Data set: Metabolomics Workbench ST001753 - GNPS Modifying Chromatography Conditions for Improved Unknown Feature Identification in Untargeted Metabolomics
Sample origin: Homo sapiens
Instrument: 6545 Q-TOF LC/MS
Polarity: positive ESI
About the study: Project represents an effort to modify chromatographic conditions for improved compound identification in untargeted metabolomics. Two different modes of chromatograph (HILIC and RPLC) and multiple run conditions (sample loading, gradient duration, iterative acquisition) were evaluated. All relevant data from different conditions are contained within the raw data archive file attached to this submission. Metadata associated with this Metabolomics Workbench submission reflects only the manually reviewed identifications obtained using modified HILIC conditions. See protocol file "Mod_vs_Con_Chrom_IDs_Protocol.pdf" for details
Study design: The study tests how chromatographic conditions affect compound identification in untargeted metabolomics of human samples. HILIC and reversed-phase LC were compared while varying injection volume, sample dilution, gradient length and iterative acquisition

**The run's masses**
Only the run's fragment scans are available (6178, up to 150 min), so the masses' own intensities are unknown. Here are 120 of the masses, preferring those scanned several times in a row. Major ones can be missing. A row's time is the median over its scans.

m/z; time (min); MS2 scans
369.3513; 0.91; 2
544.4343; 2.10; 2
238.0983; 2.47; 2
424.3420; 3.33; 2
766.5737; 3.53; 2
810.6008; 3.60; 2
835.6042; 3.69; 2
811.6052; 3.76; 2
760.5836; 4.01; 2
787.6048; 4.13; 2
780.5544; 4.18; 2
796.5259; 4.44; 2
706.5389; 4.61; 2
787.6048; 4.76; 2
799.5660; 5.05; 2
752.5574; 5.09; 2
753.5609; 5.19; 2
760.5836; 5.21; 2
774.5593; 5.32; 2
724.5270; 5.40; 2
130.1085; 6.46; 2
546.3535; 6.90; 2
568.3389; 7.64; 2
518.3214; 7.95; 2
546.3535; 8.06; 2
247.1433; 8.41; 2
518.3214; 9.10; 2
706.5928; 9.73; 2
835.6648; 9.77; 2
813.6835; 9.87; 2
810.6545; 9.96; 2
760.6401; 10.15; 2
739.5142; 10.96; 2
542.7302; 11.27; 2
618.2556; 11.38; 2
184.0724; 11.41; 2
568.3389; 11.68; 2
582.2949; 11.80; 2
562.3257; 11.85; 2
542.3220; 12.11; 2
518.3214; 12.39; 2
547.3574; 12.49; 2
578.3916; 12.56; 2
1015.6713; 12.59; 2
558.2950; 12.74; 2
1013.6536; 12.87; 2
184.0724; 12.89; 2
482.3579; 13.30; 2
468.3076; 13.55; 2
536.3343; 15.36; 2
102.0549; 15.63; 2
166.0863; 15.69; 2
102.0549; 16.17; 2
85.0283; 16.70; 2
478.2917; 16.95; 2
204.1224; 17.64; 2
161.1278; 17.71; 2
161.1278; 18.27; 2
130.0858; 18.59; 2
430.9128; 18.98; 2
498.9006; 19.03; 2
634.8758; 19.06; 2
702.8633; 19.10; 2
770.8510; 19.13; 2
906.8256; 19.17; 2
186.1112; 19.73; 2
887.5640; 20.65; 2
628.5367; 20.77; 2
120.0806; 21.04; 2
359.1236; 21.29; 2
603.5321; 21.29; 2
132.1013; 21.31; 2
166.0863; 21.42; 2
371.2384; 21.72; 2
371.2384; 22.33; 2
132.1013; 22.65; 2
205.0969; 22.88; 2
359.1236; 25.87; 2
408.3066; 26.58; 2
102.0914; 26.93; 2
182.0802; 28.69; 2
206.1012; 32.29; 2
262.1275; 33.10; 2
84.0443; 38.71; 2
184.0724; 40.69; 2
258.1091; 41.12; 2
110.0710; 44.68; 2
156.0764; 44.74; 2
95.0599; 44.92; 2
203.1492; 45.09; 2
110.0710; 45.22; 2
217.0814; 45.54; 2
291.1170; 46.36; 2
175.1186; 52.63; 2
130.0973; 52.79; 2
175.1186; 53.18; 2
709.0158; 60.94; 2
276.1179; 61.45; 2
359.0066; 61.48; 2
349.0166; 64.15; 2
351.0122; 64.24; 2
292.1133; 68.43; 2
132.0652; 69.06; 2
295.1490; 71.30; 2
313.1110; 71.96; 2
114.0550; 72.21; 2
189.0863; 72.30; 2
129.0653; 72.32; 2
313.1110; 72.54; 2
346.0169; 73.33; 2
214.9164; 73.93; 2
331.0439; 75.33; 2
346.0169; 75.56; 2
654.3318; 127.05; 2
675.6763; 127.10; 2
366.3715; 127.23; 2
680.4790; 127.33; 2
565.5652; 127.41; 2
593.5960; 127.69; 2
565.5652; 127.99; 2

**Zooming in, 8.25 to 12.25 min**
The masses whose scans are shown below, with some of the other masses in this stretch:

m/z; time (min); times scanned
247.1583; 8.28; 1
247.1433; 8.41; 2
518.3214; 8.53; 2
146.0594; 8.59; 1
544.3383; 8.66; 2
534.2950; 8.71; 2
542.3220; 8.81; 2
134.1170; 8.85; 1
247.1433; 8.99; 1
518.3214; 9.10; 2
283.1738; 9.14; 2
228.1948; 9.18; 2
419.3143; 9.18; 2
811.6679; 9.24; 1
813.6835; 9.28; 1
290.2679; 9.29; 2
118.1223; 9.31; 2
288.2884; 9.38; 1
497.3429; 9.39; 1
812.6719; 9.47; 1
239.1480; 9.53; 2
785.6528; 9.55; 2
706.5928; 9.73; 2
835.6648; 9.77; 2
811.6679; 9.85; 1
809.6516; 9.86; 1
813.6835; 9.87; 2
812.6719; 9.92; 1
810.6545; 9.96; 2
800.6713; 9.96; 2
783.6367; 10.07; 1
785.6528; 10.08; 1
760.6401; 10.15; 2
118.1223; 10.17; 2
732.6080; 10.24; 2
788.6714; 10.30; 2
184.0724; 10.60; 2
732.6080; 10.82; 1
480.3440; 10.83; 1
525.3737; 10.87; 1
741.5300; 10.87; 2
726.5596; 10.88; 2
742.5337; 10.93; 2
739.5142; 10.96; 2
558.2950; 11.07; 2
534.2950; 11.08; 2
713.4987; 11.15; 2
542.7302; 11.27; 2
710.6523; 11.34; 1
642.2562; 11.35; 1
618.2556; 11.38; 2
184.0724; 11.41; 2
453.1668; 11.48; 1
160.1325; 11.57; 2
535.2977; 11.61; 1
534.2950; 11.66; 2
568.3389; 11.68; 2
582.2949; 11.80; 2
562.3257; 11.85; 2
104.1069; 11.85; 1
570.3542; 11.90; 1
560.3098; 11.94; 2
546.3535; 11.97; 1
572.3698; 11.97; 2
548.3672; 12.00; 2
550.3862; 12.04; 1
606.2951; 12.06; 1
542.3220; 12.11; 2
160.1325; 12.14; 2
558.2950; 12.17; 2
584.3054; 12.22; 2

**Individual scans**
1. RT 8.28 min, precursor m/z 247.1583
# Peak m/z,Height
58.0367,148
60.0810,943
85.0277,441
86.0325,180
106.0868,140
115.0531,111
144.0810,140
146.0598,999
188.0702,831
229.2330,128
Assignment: Low-mass fragments fit 60.0810 C3H10N+.

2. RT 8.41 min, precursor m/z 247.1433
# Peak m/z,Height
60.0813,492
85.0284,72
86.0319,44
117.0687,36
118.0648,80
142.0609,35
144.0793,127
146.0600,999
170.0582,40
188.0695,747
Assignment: Hypaphorine, C14H18N2O2, [M+H]+, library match (level 2). SMILES C[N+](C)(C)C(Cc1c[nH]c2ccccc12)C(=O)[O-] Stereochemistry is not determined. Compound class: Organic acids and derivatives / Carboxylic acids and derivatives.
Peak formulas, by exact mass:
- 188.0695: C11H10NO2+
- 146.0600: C9H8NO+
- 118.0648: C8H8N+ (piece *c1c[nH]c2ccccc12)
- 60.0813: C3H10N+ protonated trimethylamine

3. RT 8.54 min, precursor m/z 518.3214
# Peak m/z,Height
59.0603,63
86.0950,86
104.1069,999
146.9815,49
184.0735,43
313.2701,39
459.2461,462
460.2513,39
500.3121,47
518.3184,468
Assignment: [M+Na]+ of LPC 16:0, C24H50NO7P; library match, given at the level the spectrum supports. The spectrum gives chain length, not branching or attachment site. Belongs to lysophosphatidylcholine.
Peak formulas, by exact mass:
- 518.3184: C24H50NNaO7P+ precursor
- 459.2461: C21H41NaO7P+
- 146.9815: C2H5NaO4P+
- 104.1069: C5H14NO+

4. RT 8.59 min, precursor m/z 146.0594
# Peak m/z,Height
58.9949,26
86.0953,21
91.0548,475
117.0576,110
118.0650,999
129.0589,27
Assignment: Composition C9H8NO+; not identified further. Confidence 1.00.
Peak formulas, by exact mass:
- 118.0650: C8H8N+
- 117.0576: C8H7N+•
- 91.0548: C7H7+

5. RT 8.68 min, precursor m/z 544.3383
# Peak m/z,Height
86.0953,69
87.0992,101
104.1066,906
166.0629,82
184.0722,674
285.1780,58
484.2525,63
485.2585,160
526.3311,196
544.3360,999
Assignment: Fragments are those of a lysophosphatidylcholine. Mass fits LPC 20:4, C28H50NO7P, as [M+H]+.
Peak formulas, by exact mass:
- 544.3360: C28H51NO7P+ precursor
- 526.3311: C28H49NO6P+
- 184.0722: C5H15NO4P+
- 166.0629: C5H13NO3P+
- 104.1066: C5H14NO+
- 86.0953: C5H12N+

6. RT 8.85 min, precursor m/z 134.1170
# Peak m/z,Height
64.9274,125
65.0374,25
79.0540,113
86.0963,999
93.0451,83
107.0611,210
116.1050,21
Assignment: Ion C6H16NO2+, likely [M+H]+ of C6H15NO2; structure open. Confidence 0.90.
Peak formulas, by exact mass:
- 86.0963: C5H12N+

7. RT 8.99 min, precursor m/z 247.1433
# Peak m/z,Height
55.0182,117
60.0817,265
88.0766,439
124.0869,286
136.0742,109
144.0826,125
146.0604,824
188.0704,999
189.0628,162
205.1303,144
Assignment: Composition C14H19N2O2+; not identified further. Confidence 0.99. Likely class: Carboxylic acids and derivatives.
Peak formulas, by exact mass:
- 188.0704: C11H10NO2+
- 146.0604: C9H8NO+
- 60.0817: C3H10N+
- 55.0182: C3H3O+

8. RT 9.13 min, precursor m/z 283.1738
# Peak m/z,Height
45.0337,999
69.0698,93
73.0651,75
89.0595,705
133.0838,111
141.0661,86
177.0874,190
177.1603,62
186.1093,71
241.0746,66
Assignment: Candidate ion formulas, none certain: C12H27O7+ 0.43. Low-mass fragments fit 89.0595 C4H9O2+, 73.0651 C4H9O+, 69.0698 C5H9+, 45.0337 C2H5O+. Often a marker: 89.0595 (polyethylene glycol unit); isomers are possible.

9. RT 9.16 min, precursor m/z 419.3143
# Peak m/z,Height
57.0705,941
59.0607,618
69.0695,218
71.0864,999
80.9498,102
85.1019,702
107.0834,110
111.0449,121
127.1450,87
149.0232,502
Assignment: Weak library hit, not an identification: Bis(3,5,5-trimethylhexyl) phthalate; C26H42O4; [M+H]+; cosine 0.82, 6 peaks. Low-mass fragments fit 85.1019 C6H13+, 71.0864 C5H11+, 69.0695 C5H9+, 59.0607 C2H7N2+, 57.0705 C4H9+.

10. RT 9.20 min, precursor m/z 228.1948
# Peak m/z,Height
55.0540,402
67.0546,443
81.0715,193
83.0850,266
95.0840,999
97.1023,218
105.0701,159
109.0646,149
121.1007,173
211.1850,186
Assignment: Composition C13H26NO2+; not identified further. A better scan would help confirm this.

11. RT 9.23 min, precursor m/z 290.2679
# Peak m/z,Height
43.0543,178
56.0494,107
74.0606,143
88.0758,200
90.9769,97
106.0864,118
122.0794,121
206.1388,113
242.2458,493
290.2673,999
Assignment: Best ion formula, uncertain: C16H36NO3+.

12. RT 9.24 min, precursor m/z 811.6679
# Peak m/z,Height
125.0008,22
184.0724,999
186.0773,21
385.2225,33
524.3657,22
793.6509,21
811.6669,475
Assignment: Lipid: SM 42:3;O2 (C47H91N2O6P, [M+H]+).
Peak formulas, by exact mass:
- 811.6669: C47H92N2O6P+ precursor
- 184.0724: C5H15NO4P+

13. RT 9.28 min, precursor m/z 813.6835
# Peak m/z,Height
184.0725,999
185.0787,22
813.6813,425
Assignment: [M+H]+ of SM 42:2;O2, C47H93N2O6P. Confidence 0.93.
Peak formulas, by exact mass:
- 813.6813: C47H94N2O6P+ precursor
- 184.0725: C5H15NO4P+

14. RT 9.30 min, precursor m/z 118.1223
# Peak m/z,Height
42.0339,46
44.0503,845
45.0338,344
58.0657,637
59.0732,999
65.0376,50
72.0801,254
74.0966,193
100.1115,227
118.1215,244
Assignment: Likely N,N-Diethylethanolamine, CCN(CC)CCO (C6H15NO, [M+H]+). Confidence 0.80. Likely class: Organonitrogen compounds.
Peak formulas, by exact mass:
- 118.1215: C6H16NO+ precursor
- 100.1115: C6H14N+
- 74.0966: C4H12N+
- 72.0801: C4H10N+
- 58.0657: C3H8N+
- 45.0338: C2H5O+
- 44.0503: C2H6N+
- 42.0339: C2H4N+
Candidates for C6H15NO [M+H]+, with the chance of each:
- N,N-Diethylethanolamine, CCN(CC)CCO, p=0.80
- not listed, p=0.20

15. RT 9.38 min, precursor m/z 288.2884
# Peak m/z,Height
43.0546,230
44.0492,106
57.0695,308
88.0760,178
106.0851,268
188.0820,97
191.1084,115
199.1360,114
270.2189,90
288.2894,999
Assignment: Composition C17H38NO2+; not identified further. Confidence 0.94.
Peak formulas, by exact mass:
- 288.2894: C17H38NO2+ precursor
- 106.0851: C4H12NO2+
- 88.0760: C4H10NO+
- 57.0695: C4H9+
- 44.0492: C2H6N+
- 43.0546: C3H7+
Candidates for C17H34O2 [M+NH4]+, with the chance of each:
- Methyl hexadecanoate, CCCCCCCCCCCCCCCC(=O)OC, p=0.29
- FA 17:0, CCCCCCCCCCCCCCCCC(=O)O, p=0.07
- not listed, p=0.64

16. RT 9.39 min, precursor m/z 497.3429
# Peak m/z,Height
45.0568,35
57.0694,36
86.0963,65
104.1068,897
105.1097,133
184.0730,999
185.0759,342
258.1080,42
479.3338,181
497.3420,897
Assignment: Composition C24H51NO7P+; not identified further. Confidence 0.90. Likely class: Glycerophospholipids. The selected precursor is its M+1 isotope peak.

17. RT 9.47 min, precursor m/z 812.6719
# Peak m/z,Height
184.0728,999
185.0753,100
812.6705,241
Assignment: Likely the lipid SM 42:3;O2 (C47H91N2O6P, [M+H]+). The selected precursor is its M+1 isotope peak. Confidence 0.81.

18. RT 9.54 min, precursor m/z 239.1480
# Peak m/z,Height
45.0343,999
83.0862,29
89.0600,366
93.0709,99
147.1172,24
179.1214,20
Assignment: Tentatively pentaethylene glycol, OCCOCCOCCOCCOCCO (C10H22O6, [M+H]+). Confidence 0.65. Likely class: Organooxygen compounds.
Peak formulas, by exact mass:
- 89.0600: C4H9O2+
- 45.0343: C2H5O+
Candidates for C10H22O6 [M+H]+, with the chance of each:
- pentaethylene glycol, OCCOCCOCCOCCOCCO, p=0.65
- not listed, p=0.35

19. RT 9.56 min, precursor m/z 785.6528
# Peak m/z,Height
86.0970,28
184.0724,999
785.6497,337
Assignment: Likely the lipid SM 40:2;O2 (C45H89N2O6P, [M+H]+). Confidence 0.87.
Peak formulas, by exact mass:
- 785.6497: C45H90N2O6P+ precursor
- 184.0724: C5H15NO4P+

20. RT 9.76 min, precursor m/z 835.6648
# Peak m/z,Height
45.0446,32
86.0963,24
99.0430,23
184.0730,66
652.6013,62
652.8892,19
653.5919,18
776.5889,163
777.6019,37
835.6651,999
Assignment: [M+Na]+ of SM 42:2;O2, C47H93N2O6P. Confidence 0.91.
Peak formulas, by exact mass:
- 835.6651: C47H93N2NaO6P+ precursor
- 776.5889: C44H84NNaO6P+
- 99.0430: C5H7O2+
- 86.0963: C5H12N+

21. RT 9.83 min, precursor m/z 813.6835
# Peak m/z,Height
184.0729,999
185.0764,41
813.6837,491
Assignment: Ion C47H94N2O6P+, likely [M+H]+ of C47H93N2O6P; structure open. Confidence 0.97. Likely class: Sphingolipids.
Peak formulas, by exact mass:
- 813.6837: C47H94N2O6P+ precursor
- 184.0729: C5H15NO4P+

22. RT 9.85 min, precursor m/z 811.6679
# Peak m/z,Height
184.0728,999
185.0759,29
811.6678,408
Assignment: [M+H]+ of SM 42:3;O2, C47H91N2O6P. Confidence 0.98.
Peak formulas, by exact mass:
- 811.6678: C47H92N2O6P+ precursor
- 184.0728: C5H15NO4P+

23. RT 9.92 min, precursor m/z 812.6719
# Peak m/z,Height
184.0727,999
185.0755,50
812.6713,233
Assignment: Likely the lipid SM 42:3;O2 (C47H91N2O6P, [M+H]+). The selected precursor is its M+1 isotope peak. Confidence 0.85.

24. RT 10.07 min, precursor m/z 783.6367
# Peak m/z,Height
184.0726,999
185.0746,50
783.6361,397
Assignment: Ion C45H88N2O6P+, likely [M+H]+ of C45H87N2O6P; structure open. Confidence 0.72. Likely class: Sphingolipids.
Peak formulas, by exact mass:
- 783.6361: C45H88N2O6P+ precursor
- 184.0726: C5H15NO4P+

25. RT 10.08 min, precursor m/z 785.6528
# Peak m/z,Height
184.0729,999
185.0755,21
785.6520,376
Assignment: Likely the lipid SM 40:2;O2 (C45H89N2O6P, [M+H]+). Confidence 0.89.
Peak formulas, by exact mass:
- 785.6520: C45H90N2O6P+ precursor
- 184.0729: C5H15NO4P+

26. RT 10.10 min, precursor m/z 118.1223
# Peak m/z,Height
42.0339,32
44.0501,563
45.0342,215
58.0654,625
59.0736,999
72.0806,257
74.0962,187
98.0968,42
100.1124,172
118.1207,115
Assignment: Likely N,N-Diethylethanolamine, CCN(CC)CCO (C6H15NO, [M+H]+). Confidence 0.80. Likely class: Organonitrogen compounds.
Peak formulas, by exact mass:
- 100.1124: C6H14N+
- 74.0962: C4H12N+
- 72.0806: C4H10N+
- 58.0654: C3H8N+
- 45.0342: C2H5O+
- 44.0501: C2H6N+
Candidates for C6H15NO [M+H]+, with the chance of each:
- N,N-Diethylethanolamine, CCN(CC)CCO, p=0.80
- not listed, p=0.20

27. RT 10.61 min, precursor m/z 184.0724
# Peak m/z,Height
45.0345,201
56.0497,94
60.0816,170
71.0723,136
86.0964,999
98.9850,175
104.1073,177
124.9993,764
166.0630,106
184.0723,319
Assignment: Composition C5H15NO4P+; not identified further. May be an in-source fragment. Confidence 1.00.
Peak formulas, by exact mass:
- 184.0723: C5H15NO4P+ precursor
- 166.0630: C5H13NO3P+
- 124.9993: C2H6O4P+
- 104.1073: C5H14NO+
- 86.0964: C5H12N+
- 60.0816: C3H10N+
- 56.0497: C3H6N+

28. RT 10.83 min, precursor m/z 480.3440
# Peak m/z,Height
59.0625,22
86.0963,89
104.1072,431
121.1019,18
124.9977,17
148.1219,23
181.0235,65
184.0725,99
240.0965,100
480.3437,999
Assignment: Best ion formula, uncertain: C24H51NO6P+. The call may need more than this one scan. Confidence 0.61.
Peak formulas, by exact mass:
- 480.3437: C24H51NO6P+ precursor
- 184.0725: C5H15NO4P+
- 121.1019: C9H13+
- 104.1072: C5H14NO+
- 86.0963: C5H12N+

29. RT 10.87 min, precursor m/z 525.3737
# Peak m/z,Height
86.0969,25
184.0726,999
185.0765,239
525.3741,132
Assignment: Composition C26H55NO7P+; not identified further. Confidence 0.98. Likely class: Glycerophospholipids. The selected precursor is its M+1 isotope peak.

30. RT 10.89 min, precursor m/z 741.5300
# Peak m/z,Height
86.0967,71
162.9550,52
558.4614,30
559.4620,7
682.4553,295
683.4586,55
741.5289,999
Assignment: Neutral losses: C3H9N to 682.4553. Low-mass fragments fit 86.0967 C5H12N+. Often a marker: 86.0967 (leucine or isoleucine immonium); isomers are possible.

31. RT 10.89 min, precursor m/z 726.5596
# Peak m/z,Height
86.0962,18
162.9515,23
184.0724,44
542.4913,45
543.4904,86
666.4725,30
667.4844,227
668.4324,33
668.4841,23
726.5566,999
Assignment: Neutral losses: C3H9N to 667.4844. Low-mass fragments fit 86.0962 C5H12N+.

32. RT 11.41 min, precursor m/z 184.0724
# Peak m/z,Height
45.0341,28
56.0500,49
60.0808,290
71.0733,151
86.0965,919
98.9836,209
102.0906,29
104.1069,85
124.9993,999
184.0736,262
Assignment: Composition C5H15NO4P+; not identified further. Confidence 1.00.
Peak formulas, by exact mass:
- 184.0736: C5H15NO4P+ precursor
- 124.9993: C2H6O4P+
- 104.1069: C5H14NO+
- 98.9836: H4O4P+
- 86.0965: C5H12N+
- 60.0808: C3H10N+
- 56.0500: C3H6N+

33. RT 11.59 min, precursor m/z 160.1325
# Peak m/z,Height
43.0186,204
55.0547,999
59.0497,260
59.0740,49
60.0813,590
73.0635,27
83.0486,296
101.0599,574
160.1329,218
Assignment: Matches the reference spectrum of 5-Aminovaleric acid betaine. Formula C8H18NO2, ion [M]+, structure C[N+](C)(C)CCCCC(=O)O. Isomers are not excluded. Compound class: Lipids and lipid-like molecules > Fatty Acyls.
Peak formulas, by exact mass:
- 160.1329: C8H18NO2+ precursor
- 101.0599: C5H9O2+ (piece *CCCCC(=O)O)
- 83.0486: C5H7O+
- 60.0813: C3H10N+ protonated trimethylamine
- 59.0497: C3H7O+
- 55.0547: C4H7+
- 43.0186: C2H3O+

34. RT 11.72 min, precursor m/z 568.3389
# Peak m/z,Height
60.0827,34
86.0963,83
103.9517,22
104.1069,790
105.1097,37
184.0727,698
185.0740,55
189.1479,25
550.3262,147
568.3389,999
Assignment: Level 3: LPC 22:6 | C30H50NO7P | [M+H]+.
Peak formulas, by exact mass:
- 568.3389: C30H51NO7P+ precursor
- 550.3262: C30H49NO6P+
- 184.0727: C5H15NO4P+
- 104.1069: C5H14NO+
- 86.0963: C5H12N+

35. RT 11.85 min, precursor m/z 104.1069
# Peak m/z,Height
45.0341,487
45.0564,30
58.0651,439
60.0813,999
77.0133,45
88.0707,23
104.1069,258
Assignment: [M]+ of C5H14NO; probably Choline, C[N+](C)(C)CCO or a near isomer. Confidence 0.88. Likely class: Organonitrogen compounds.
Peak formulas, by exact mass:
- 104.1069: C5H14NO+ precursor
- 60.0813: C3H10N+
- 58.0651: C3H8N+
- 45.0341: C2H5O+
Candidates for C5H14NO [M]+, with the chance of each:
- Choline, C[N+](C)(C)CCO, p=0.47
- not listed, p=0.53

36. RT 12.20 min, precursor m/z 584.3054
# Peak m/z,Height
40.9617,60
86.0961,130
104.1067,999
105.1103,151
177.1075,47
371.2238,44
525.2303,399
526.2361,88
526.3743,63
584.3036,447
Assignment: Neutral losses: C3H9N to 525.2303. Low-mass fragments fit 104.1067 C5H14NO+, 86.0961 C5H12N+. Often a marker: 104.1067 (choline); isomers are possible.

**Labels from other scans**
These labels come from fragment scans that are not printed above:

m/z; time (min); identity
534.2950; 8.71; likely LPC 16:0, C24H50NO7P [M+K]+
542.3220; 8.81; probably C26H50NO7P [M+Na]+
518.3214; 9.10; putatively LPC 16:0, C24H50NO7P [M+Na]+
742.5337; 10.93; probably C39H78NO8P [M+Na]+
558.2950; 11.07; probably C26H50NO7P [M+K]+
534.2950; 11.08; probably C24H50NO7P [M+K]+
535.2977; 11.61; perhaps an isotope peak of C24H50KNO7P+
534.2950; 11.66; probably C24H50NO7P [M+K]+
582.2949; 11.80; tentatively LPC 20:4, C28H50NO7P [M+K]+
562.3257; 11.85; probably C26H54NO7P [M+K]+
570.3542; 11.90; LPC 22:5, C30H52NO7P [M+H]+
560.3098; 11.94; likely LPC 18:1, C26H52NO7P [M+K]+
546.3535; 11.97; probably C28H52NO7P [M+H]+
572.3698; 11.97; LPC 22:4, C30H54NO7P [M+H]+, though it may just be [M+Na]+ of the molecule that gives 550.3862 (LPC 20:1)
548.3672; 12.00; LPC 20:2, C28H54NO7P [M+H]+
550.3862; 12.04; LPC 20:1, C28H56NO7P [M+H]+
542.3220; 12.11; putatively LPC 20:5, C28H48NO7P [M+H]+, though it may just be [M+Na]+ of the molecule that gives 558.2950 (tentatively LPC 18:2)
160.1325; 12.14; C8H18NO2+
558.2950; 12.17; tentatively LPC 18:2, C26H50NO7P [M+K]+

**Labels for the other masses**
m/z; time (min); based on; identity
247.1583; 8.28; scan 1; unassigned
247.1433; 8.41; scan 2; putatively Hypaphorine, C14H18N2O2 [M+H]+
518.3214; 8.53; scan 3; putatively LPC 16:0, C24H50NO7P [M+Na]+
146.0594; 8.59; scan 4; C9H8NO+
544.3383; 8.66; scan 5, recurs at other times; LPC 20:4, C28H50NO7P [M+H]+ (perhaps background, or a peak's tail)
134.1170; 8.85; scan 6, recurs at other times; probably C6H15NO2 [M+H]+ (perhaps background, or a peak's tail)
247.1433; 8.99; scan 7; C14H19N2O2+
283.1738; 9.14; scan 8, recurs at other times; unassigned (perhaps background, or a peak's tail)
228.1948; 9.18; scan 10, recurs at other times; probably C13H26NO2+ (perhaps background, or a peak's tail)
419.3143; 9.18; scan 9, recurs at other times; unassigned (perhaps background, or a peak's tail)
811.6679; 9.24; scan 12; SM 42:3;O2, C47H91N2O6P [M+H]+
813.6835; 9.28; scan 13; SM 42:2;O2, C47H93N2O6P [M+H]+
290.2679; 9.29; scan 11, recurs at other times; tentatively C16H36NO3+ (perhaps background, or a peak's tail)
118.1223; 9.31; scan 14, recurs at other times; likely N,N-Diethylethanolamine, C6H15NO [M+H]+, usually a lab contaminant (perhaps background, or a peak's tail)
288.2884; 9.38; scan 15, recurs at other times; C17H38NO2+ (perhaps background, or a peak's tail)
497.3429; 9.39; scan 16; perhaps an isotope peak of C24H51NO7P+
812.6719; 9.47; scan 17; perhaps an isotope peak of C47H92N2O6P+
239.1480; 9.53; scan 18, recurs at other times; tentatively pentaethylene glycol, C10H22O6 [M+H]+, usually a lab contaminant (perhaps background, or a peak's tail)
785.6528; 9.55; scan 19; likely SM 40:2;O2, C45H89N2O6P [M+H]+
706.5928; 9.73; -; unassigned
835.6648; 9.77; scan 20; SM 42:2;O2, C47H93N2O6P [M+Na]+
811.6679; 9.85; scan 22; SM 42:3;O2, C47H91N2O6P [M+H]+
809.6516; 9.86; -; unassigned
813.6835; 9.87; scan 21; probably C47H93N2O6P [M+H]+
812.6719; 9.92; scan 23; perhaps an isotope peak of C47H92N2O6P+
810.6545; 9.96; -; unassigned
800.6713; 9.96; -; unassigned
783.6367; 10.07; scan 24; probably C45H87N2O6P [M+H]+
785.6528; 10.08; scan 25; likely SM 40:2;O2, C45H89N2O6P [M+H]+
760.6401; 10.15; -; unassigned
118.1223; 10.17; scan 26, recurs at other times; likely N,N-Diethylethanolamine, C6H15NO [M+H]+, usually a lab contaminant (perhaps background, or a peak's tail)
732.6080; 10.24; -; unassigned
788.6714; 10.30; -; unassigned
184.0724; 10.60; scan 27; C5H15NO4P+
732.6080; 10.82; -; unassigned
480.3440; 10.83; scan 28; tentatively C24H51NO6P+
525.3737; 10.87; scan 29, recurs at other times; perhaps an isotope peak of C26H55NO7P+ (perhaps background, or a peak's tail)
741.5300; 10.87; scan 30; unassigned
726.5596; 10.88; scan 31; unassigned
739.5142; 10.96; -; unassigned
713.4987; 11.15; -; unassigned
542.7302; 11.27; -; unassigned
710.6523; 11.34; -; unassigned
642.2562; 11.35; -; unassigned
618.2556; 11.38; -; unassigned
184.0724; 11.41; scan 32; C5H15NO4P+
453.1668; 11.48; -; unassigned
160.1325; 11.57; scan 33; putatively 5-Aminovaleric acid betaine, C8H18NO2 [M]+
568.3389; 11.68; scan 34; LPC 22:6, C30H50NO7P [M+H]+
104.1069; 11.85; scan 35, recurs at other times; likely Choline or an isomer, C5H14NO [M]+ (perhaps background, or a peak's tail)
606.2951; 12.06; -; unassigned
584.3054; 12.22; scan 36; unassigned